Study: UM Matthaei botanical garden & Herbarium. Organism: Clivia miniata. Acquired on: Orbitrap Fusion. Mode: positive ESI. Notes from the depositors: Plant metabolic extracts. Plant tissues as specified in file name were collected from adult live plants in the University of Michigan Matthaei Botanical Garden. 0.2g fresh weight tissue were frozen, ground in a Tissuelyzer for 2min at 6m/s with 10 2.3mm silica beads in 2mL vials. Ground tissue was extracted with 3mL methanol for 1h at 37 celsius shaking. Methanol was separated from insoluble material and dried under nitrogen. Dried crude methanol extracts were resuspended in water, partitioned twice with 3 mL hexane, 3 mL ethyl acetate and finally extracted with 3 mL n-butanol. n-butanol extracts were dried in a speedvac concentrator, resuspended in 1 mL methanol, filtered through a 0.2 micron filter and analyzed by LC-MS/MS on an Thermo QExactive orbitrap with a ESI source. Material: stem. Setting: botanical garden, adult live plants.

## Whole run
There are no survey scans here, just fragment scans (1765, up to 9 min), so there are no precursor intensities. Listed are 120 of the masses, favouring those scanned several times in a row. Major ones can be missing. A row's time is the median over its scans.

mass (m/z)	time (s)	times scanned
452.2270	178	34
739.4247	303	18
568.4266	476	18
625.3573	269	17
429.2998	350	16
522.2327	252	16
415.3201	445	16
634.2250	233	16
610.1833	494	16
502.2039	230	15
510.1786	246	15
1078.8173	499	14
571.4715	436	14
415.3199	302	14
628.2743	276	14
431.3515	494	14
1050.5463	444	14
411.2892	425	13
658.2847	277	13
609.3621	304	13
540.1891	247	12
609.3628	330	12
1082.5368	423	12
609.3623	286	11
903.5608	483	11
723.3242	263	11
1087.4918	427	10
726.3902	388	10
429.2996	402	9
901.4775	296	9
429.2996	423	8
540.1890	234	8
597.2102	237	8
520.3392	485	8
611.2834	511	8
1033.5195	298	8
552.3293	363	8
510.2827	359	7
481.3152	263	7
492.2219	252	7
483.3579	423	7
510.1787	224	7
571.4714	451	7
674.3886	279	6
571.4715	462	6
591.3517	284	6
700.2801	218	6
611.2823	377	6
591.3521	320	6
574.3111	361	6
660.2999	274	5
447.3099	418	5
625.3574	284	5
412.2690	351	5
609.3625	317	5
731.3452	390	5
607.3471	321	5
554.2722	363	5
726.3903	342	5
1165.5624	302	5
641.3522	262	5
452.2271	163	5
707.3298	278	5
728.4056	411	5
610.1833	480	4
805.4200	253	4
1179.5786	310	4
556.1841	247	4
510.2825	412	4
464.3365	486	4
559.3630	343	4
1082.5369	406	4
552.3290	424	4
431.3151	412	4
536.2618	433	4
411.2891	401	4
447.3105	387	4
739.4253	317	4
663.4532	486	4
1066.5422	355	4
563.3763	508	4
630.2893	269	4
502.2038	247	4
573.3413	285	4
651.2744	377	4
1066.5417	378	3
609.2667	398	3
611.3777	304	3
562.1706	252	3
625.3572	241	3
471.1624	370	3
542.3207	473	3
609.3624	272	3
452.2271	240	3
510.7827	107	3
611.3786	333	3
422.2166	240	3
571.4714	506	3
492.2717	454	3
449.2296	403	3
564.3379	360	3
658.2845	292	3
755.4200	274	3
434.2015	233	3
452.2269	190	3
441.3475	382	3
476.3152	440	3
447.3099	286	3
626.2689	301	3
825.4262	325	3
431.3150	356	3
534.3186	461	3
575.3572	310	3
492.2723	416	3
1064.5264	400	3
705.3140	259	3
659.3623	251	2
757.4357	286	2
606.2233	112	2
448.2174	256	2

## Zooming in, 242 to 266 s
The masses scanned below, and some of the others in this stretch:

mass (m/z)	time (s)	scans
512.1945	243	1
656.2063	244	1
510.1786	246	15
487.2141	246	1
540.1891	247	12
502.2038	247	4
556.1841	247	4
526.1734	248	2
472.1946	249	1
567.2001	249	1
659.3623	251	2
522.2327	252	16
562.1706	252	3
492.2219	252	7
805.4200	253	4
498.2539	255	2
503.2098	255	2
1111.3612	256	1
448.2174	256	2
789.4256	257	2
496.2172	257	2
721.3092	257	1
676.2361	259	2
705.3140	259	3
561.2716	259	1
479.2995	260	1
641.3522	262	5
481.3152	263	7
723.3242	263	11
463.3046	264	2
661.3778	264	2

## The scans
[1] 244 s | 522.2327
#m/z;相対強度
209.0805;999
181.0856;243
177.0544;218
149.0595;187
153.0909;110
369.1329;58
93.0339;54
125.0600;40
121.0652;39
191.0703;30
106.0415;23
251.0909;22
Likely formula C26H32O10 ([M+NH4]+, ion C26H36NO10+).
Annotated peaks:
  209.0805 = C11H13O4+
  181.0856 = C10H13O3+
  177.0544 = C10H9O3+
  153.0909 = C9H13O2+
  149.0595 = C9H9O2+
  93.0339 = C6H5O+

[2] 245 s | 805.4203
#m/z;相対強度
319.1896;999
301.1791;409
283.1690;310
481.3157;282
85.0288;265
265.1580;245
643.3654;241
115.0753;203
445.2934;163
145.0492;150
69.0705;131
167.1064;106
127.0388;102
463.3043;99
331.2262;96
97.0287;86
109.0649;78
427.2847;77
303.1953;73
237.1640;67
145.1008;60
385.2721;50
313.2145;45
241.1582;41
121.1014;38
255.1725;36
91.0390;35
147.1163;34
Likely formula C39H64O17 ([M+H]+, ion C39H65O17+). Likely class: Steroids and steroid derivatives.
Annotated peaks:
  481.3157 = C27H45O7+
  463.3043 = C27H43O6+
  445.2934 = C27H41O5+
  427.2847 = C27H39O4+
  385.2721 = C25H37O3+
  331.2262 = C21H31O3+
  319.1896 = C19H27O4+
  303.1953 = C19H27O3+
  301.1791 = C19H25O3+
  283.1690 = C19H23O2+
  265.1580 = C19H21O+
  241.1582 = C17H21O+
  237.1640 = C18H21+
  167.1064 = C10H15O2+
  145.1008 = C11H13+
  145.0492 = C6H9O4+
  127.0388 = C6H7O3+
  115.0753 = C6H11O2+
  109.0649 = C7H9O+
  97.0287 = C5H5O2+
  85.0288 = C4H5O2+
  69.0705 = C5H9+

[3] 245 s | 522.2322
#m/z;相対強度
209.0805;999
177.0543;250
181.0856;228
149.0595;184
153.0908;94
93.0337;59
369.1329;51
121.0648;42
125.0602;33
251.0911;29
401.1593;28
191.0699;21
Likely formula C26H32O10 ([M+NH4]+, ion C26H36NO10+).
Annotated peaks:
  209.0805 = C11H13O4+
  181.0856 = C10H13O3+
  177.0543 = C10H9O3+
  153.0908 = C9H13O2+
  149.0595 = C9H9O2+
  121.0648 = C8H9O+
  93.0337 = C6H5O+

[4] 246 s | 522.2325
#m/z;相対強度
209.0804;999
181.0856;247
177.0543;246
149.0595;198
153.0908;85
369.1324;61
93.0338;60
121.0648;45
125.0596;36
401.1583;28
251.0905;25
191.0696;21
Likely formula C26H32O10 ([M+NH4]+, ion C26H36NO10+).
Annotated peaks:
  209.0804 = C11H13O4+
  181.0856 = C10H13O3+
  177.0543 = C10H9O3+
  153.0908 = C9H13O2+
  149.0595 = C9H9O2+
  121.0648 = C8H9O+
  93.0338 = C6H5O+

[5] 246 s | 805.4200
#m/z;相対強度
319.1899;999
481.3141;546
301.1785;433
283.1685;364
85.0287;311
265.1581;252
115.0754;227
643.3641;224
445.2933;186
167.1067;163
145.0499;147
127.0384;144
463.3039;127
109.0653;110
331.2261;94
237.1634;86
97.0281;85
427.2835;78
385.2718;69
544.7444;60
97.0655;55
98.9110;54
Likely formula C39H64O17 ([M+H]+, ion C39H65O17+). Likely class: Steroids and steroid derivatives.
Annotated peaks:
  481.3141 = C27H45O7+
  463.3039 = C27H43O6+
  445.2933 = C27H41O5+
  427.2835 = C27H39O4+
  331.2261 = C21H31O3+
  319.1899 = C19H27O4+
  283.1685 = C19H23O2+
  265.1581 = C19H21O+
  237.1634 = C18H21+
  167.1067 = C10H15O2+
  145.0499 = C6H9O4+
  127.0384 = C6H7O3+
  115.0754 = C6H11O2+
  109.0653 = C7H9O+
  97.0655 = C6H9O+
  97.0281 = C5H5O2+
  85.0287 = C4H5O2+

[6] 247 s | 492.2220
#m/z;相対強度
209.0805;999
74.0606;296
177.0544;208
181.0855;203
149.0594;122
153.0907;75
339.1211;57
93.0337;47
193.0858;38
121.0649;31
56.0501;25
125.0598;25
Ion formula C25H34NO9+; adduct and structure open.
Annotated peaks:
  209.0805 = C11H13O4+
  181.0855 = C10H13O3+
  177.0544 = C10H9O3+
  153.0907 = C9H13O2+
  149.0594 = C9H9O2+
  93.0337 = C6H5O+

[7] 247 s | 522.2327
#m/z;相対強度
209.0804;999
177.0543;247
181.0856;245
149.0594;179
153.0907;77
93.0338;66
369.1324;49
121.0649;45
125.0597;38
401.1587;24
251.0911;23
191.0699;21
Likely formula C26H32O10 ([M+NH4]+, ion C26H36NO10+).
Annotated peaks:
  209.0804 = C11H13O4+
  181.0856 = C10H13O3+
  177.0543 = C10H9O3+
  153.0907 = C9H13O2+
  149.0594 = C9H9O2+
  121.0649 = C8H9O+
  93.0338 = C6H5O+

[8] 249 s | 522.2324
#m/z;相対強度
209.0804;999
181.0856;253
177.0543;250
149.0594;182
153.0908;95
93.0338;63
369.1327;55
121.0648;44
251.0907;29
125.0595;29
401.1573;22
Likely formula C26H32O10 ([M+NH4]+, ion C26H36NO10+).
Annotated peaks:
  209.0804 = C11H13O4+
  181.0856 = C10H13O3+
  177.0543 = C10H9O3+
  153.0908 = C9H13O2+
  149.0594 = C9H9O2+
  121.0648 = C8H9O+
  93.0338 = C6H5O+

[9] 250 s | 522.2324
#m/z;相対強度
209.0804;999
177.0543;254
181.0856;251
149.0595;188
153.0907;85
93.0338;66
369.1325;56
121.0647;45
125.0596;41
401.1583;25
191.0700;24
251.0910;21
Likely formula C26H32O10 ([M+NH4]+, ion C26H36NO10+).
Annotated peaks:
  209.0804 = C11H13O4+
  181.0856 = C10H13O3+
  177.0543 = C10H9O3+
  153.0907 = C9H13O2+
  149.0595 = C9H9O2+
  125.0596 = C7H9O2+
  121.0647 = C8H9O+
  93.0338 = C6H5O+

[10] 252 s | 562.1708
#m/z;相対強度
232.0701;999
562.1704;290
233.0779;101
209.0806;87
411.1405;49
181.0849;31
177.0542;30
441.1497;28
Likely formula C25H33NO10S ([M+Na]+, ion C25H33NNaO10S+).
Annotated peaks:
  562.1704 = C25H33NNaO10S+ (precursor)
  411.1405 = C21H24NaO7+
  233.0779 = C11H14NaO4+
  232.0701 = C11H13NaO4+•
  209.0806 = C11H13O4+
Candidates for C25H33NO10S [M+Na]+, with the chance of each:
  COc1cc(C(SCC(N)C(=O)O)C(CO)Oc2c(OC)cc(C=CCO)cc2OC)cc(OC)c1O (in silico) (15%)
  something else (85%)

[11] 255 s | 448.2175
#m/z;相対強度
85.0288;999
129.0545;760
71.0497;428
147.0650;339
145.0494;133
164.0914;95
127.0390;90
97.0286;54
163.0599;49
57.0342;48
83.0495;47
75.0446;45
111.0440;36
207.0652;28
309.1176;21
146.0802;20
Tentatively CC1OC(OC2C(O)C(CO)OC(OCCc3ccccc3)C2O)C(O)C(O)C1O or a related isomer (C20H30O10, [M+NH4]+). Likely class: Organooxygen compounds.
Annotated peaks:
  164.0914 = C6H14NO4+
  163.0599 = C6H11O5+
  147.0650 = C6H11O4+
  145.0494 = C6H9O4+
  129.0545 = C6H9O3+
  127.0390 = C6H7O3+
  97.0286 = C5H5O2+
  85.0288 = C4H5O2+
  83.0495 = C5H7O+
  75.0446 = C3H7O2+
  71.0497 = C4H7O+
  57.0342 = C3H5O+

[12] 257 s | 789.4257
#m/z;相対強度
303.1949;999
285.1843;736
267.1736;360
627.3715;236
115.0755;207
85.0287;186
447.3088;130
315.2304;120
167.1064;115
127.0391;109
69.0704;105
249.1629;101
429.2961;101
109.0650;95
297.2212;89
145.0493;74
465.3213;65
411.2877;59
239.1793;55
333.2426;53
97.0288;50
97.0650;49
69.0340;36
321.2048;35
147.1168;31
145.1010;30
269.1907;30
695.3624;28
Likely formula C39H64O16 ([M+H]+, ion C39H65O16+). Likely class: Steroids and steroid derivatives.
Annotated peaks:
  627.3715 = C33H55O11+
  465.3213 = C27H45O6+
  447.3088 = C27H43O5+
  411.2877 = C27H39O3+
  333.2426 = C21H33O3+
  303.1949 = C19H27O3+
  297.2212 = C21H29O+
  285.1843 = C19H25O2+
  267.1736 = C19H23O+
  249.1629 = C19H21+
  239.1793 = C18H23+
  167.1064 = C10H15O2+
  145.0493 = C6H9O4+
  127.0391 = C6H7O3+
  115.0755 = C6H11O2+
  109.0650 = C7H9O+
  97.0650 = C6H9O+
  97.0288 = C5H5O2+
  85.0287 = C4H5O2+
  69.0704 = C5H9+

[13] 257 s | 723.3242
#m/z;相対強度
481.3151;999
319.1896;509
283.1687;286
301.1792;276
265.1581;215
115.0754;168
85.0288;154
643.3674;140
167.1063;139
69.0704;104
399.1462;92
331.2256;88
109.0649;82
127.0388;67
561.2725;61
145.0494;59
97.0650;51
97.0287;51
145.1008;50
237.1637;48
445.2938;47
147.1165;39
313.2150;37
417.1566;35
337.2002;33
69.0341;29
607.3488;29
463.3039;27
Likely formula C33H54O15S ([M+H]+, ion C33H55O15S+). Likely class: Steroids and steroid derivatives.
Annotated peaks:
  643.3674 = C33H55O12+ (loss of SO3)
  561.2725 = C27H45O10S+
  399.1462 = C19H27O7S+
  331.2256 = C21H31O3+
  319.1896 = C19H27O4+
  301.1792 = C19H25O3+
  283.1687 = C19H23O2+
  265.1581 = C19H21O+
  237.1637 = C18H21+
  167.1063 = C10H15O2+
  145.1008 = C11H13+
  145.0494 = C6H9O4+
  127.0388 = C6H7O3+
  115.0754 = C6H11O2+
  109.0649 = C7H9O+
  97.0650 = C6H9O+
  97.0287 = C5H5O2+
  85.0288 = C4H5O2+
  69.0704 = C5H9+

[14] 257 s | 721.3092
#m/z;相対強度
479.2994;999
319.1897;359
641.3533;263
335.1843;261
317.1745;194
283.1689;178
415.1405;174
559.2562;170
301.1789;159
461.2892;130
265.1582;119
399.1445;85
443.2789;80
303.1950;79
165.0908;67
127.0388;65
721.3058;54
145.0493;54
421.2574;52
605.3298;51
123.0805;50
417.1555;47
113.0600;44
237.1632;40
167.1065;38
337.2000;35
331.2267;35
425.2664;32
Neutral losses: SO3 to 641.3533, C6H10O5 to 559.2562. Tentative formulas, best first: C38H49N4O6S2+, score 0.34; C36H49O15+, score 0.17.

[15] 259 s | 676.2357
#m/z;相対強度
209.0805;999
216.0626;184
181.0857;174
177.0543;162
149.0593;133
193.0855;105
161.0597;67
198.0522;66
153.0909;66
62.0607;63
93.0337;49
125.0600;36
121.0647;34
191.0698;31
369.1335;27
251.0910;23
Tentative composition C34H39NNaO12+. This ion alone may not settle the call.
Annotated peaks:
  216.0626 = C10H11NNaO3+
  209.0805 = C11H13O4+
  198.0522 = C10H9NNaO2+
  193.0855 = C11H13O3+
  181.0857 = C10H13O3+
  177.0543 = C10H9O3+
  161.0597 = C10H9O2+
  153.0909 = C9H13O2+
  149.0593 = C9H9O2+
  93.0337 = C6H5O+
  62.0607 = C2H8NO+

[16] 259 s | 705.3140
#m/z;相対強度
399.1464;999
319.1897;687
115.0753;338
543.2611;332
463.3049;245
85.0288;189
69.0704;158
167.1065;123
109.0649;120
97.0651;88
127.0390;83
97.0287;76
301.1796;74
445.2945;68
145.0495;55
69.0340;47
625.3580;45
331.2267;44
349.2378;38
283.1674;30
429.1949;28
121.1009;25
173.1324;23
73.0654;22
Elutes with scan 13, and together they fit one molecule, C33H54O15S, as [M+H]+ there and [M+H-H2O]+ here. From this scan alone: Neutral losses: C6H10O5 to 543.2611. Fragments with one fitting formula: 109.0649 C7H9O+, 97.0651 C6H9O+, 97.0287 C5H5O2+, 85.0288 C4H5O2+, 69.0704 C5H9+. Tentative formulas, best first: C38H49N4O5S2+, score 0.34.

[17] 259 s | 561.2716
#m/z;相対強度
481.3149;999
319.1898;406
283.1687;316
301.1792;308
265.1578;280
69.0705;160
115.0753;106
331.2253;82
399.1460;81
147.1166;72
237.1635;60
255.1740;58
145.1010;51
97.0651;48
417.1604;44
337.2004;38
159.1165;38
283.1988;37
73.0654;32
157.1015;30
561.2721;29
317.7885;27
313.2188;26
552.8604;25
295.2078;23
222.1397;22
Neutral losses: SO3 to 481.3149. Fragments with one fitting formula: 147.1166 C11H15+, 145.1010 C11H13+, 69.0705 C5H9+. Tentative formulas, best first: C27H45O10S+, score 0.45.

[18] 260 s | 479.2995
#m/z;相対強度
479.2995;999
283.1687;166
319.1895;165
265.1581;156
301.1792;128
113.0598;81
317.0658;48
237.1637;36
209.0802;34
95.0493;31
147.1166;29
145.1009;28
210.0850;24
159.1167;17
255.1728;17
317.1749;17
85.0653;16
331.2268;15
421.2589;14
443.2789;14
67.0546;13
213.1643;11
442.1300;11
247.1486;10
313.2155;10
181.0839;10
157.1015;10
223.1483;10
Likely formula C27H42O7 ([M+H]+, ion C27H43O7+).
Annotated peaks:
  479.2995 = C27H43O7+ (precursor)
  443.2789 = C27H39O5+ (loss of 2 H2O)
  421.2589 = C24H37O6+ (loss of C3H6O)
  331.2268 = C21H31O3+
  319.1895 = C19H27O4+
  317.1749 = C19H25O4+
  313.2155 = C21H29O2+
  301.1792 = C19H25O3+
  247.1486 = C19H19+
  237.1637 = C18H21+
  223.1483 = C17H19+
  213.1643 = C16H21+
  209.0802 = C11H13O4+
  159.1167 = C12H15+
  157.1015 = C12H13+
  147.1166 = C11H15+
  145.1009 = C11H13+
  113.0598 = C6H9O2+
  95.0493 = C6H7O+
  85.0653 = C5H9O+
  67.0546 = C5H7+

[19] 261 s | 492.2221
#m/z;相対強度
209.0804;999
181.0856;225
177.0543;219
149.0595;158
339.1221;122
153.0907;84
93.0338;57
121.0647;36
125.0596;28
Likely formula C25H30O9 ([M+NH4]+, ion C25H34NO9+).
Annotated peaks:
  209.0804 = C11H13O4+
  181.0856 = C10H13O3+
  177.0543 = C10H9O3+
  153.0907 = C9H13O2+
  149.0595 = C9H9O2+
  93.0338 = C6H5O+

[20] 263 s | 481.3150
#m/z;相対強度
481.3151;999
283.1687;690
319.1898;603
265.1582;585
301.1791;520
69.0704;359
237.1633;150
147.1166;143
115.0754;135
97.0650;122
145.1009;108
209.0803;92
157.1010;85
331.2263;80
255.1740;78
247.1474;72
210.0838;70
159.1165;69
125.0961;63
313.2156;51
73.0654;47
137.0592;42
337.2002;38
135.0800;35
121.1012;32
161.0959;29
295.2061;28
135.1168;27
Likely formula C27H44O7 ([M+H]+, ion C27H45O7+).
Annotated peaks:
  481.3151 = C27H45O7+ (precursor)
  337.2002 = C19H29O5+
  331.2263 = C21H31O3+
  319.1898 = C19H27O4+
  255.1740 = C18H23O+
  247.1474 = C19H19+
  237.1633 = C18H21+
  209.0803 = C11H13O4+
  161.0959 = C11H13O+
  159.1165 = C12H15+
  157.1010 = C12H13+
  147.1166 = C11H15+
  145.1009 = C11H13+
  137.0592 = C8H9O2+
  135.0800 = C9H11O+
  125.0961 = C8H13O+
  121.1012 = C9H13+
  115.0754 = C6H11O2+
  97.0650 = C6H9O+
  73.0654 = C4H9O+
  69.0704 = C5H9+

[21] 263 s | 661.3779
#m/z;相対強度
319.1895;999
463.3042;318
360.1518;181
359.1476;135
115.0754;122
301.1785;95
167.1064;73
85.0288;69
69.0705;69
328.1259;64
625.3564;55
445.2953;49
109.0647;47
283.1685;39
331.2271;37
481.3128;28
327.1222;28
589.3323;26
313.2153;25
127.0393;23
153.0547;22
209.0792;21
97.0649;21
Tentative composition C33H57O13+. This ion alone may not settle the call.
Annotated peaks:
  625.3564 = C33H53O11+ (loss of 2 H2O)
  463.3042 = C27H43O6+
  360.1518 = C27H20O+•
  359.1476 = C20H23O6+
  319.1895 = C19H27O4+
  167.1064 = C10H15O2+
  115.0754 = C6H11O2+
  109.0647 = C7H9O+
  85.0288 = C4H5O2+
  69.0705 = C5H9+

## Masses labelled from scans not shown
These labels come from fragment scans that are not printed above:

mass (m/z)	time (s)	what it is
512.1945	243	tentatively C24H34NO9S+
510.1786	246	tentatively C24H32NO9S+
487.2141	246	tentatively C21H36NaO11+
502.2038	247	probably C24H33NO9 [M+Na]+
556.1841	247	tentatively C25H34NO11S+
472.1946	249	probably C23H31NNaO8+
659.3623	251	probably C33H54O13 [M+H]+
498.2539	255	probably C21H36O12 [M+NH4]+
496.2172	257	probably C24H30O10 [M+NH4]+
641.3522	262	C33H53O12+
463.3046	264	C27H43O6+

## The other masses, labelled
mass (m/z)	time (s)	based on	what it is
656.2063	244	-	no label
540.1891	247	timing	probably [M+H]+ of the molecule that gives 562.1706 (C25H33NO10S)
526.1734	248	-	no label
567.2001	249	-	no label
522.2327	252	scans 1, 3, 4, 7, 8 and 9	probably C26H32O10 [M+NH4]+
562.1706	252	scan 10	probably C25H33NO10S [M+Na]+
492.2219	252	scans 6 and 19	probably C25H30O9 [M+NH4]+
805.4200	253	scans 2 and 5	probably C39H64O17 [M+H]+
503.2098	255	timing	probably [M+Na]+ of the molecule that gives 498.2539 (C21H36O12)
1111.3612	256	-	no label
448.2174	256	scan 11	tentatively CC1OC(OC2C(O)C(CO)OC(OCCc3ccccc3)C2O)C(O)C(O)C1O or an isomer, C20H30O10 [M+NH4]+
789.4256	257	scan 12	probably C39H64O16 [M+H]+
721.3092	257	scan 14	no label
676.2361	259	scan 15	tentatively C34H39NNaO12+
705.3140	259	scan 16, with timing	probably [M+H-H2O]+ of the molecule that gives 723.3242 (C33H54O15S)
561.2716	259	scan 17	no label
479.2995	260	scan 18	probably C27H42O7 [M+H]+
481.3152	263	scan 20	probably C27H44O7 [M+H]+
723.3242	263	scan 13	probably C33H54O15S [M+H]+
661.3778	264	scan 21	tentatively C33H57O13+

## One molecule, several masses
- At 252 s, 2 masses probably come from one molecule, C25H33NO10S: 562.1706 [M+Na]+ and 540.1891 [M+H]+.
- At 255 s, 2 masses probably come from one molecule, C21H36O12: 498.2539 [M+NH4]+ and 503.2098 [M+Na]+.
- At 263 s, 2 masses probably come from one molecule, C33H54O15S: 723.3242 [M+H]+ and 705.3140 [M+H-H2O]+.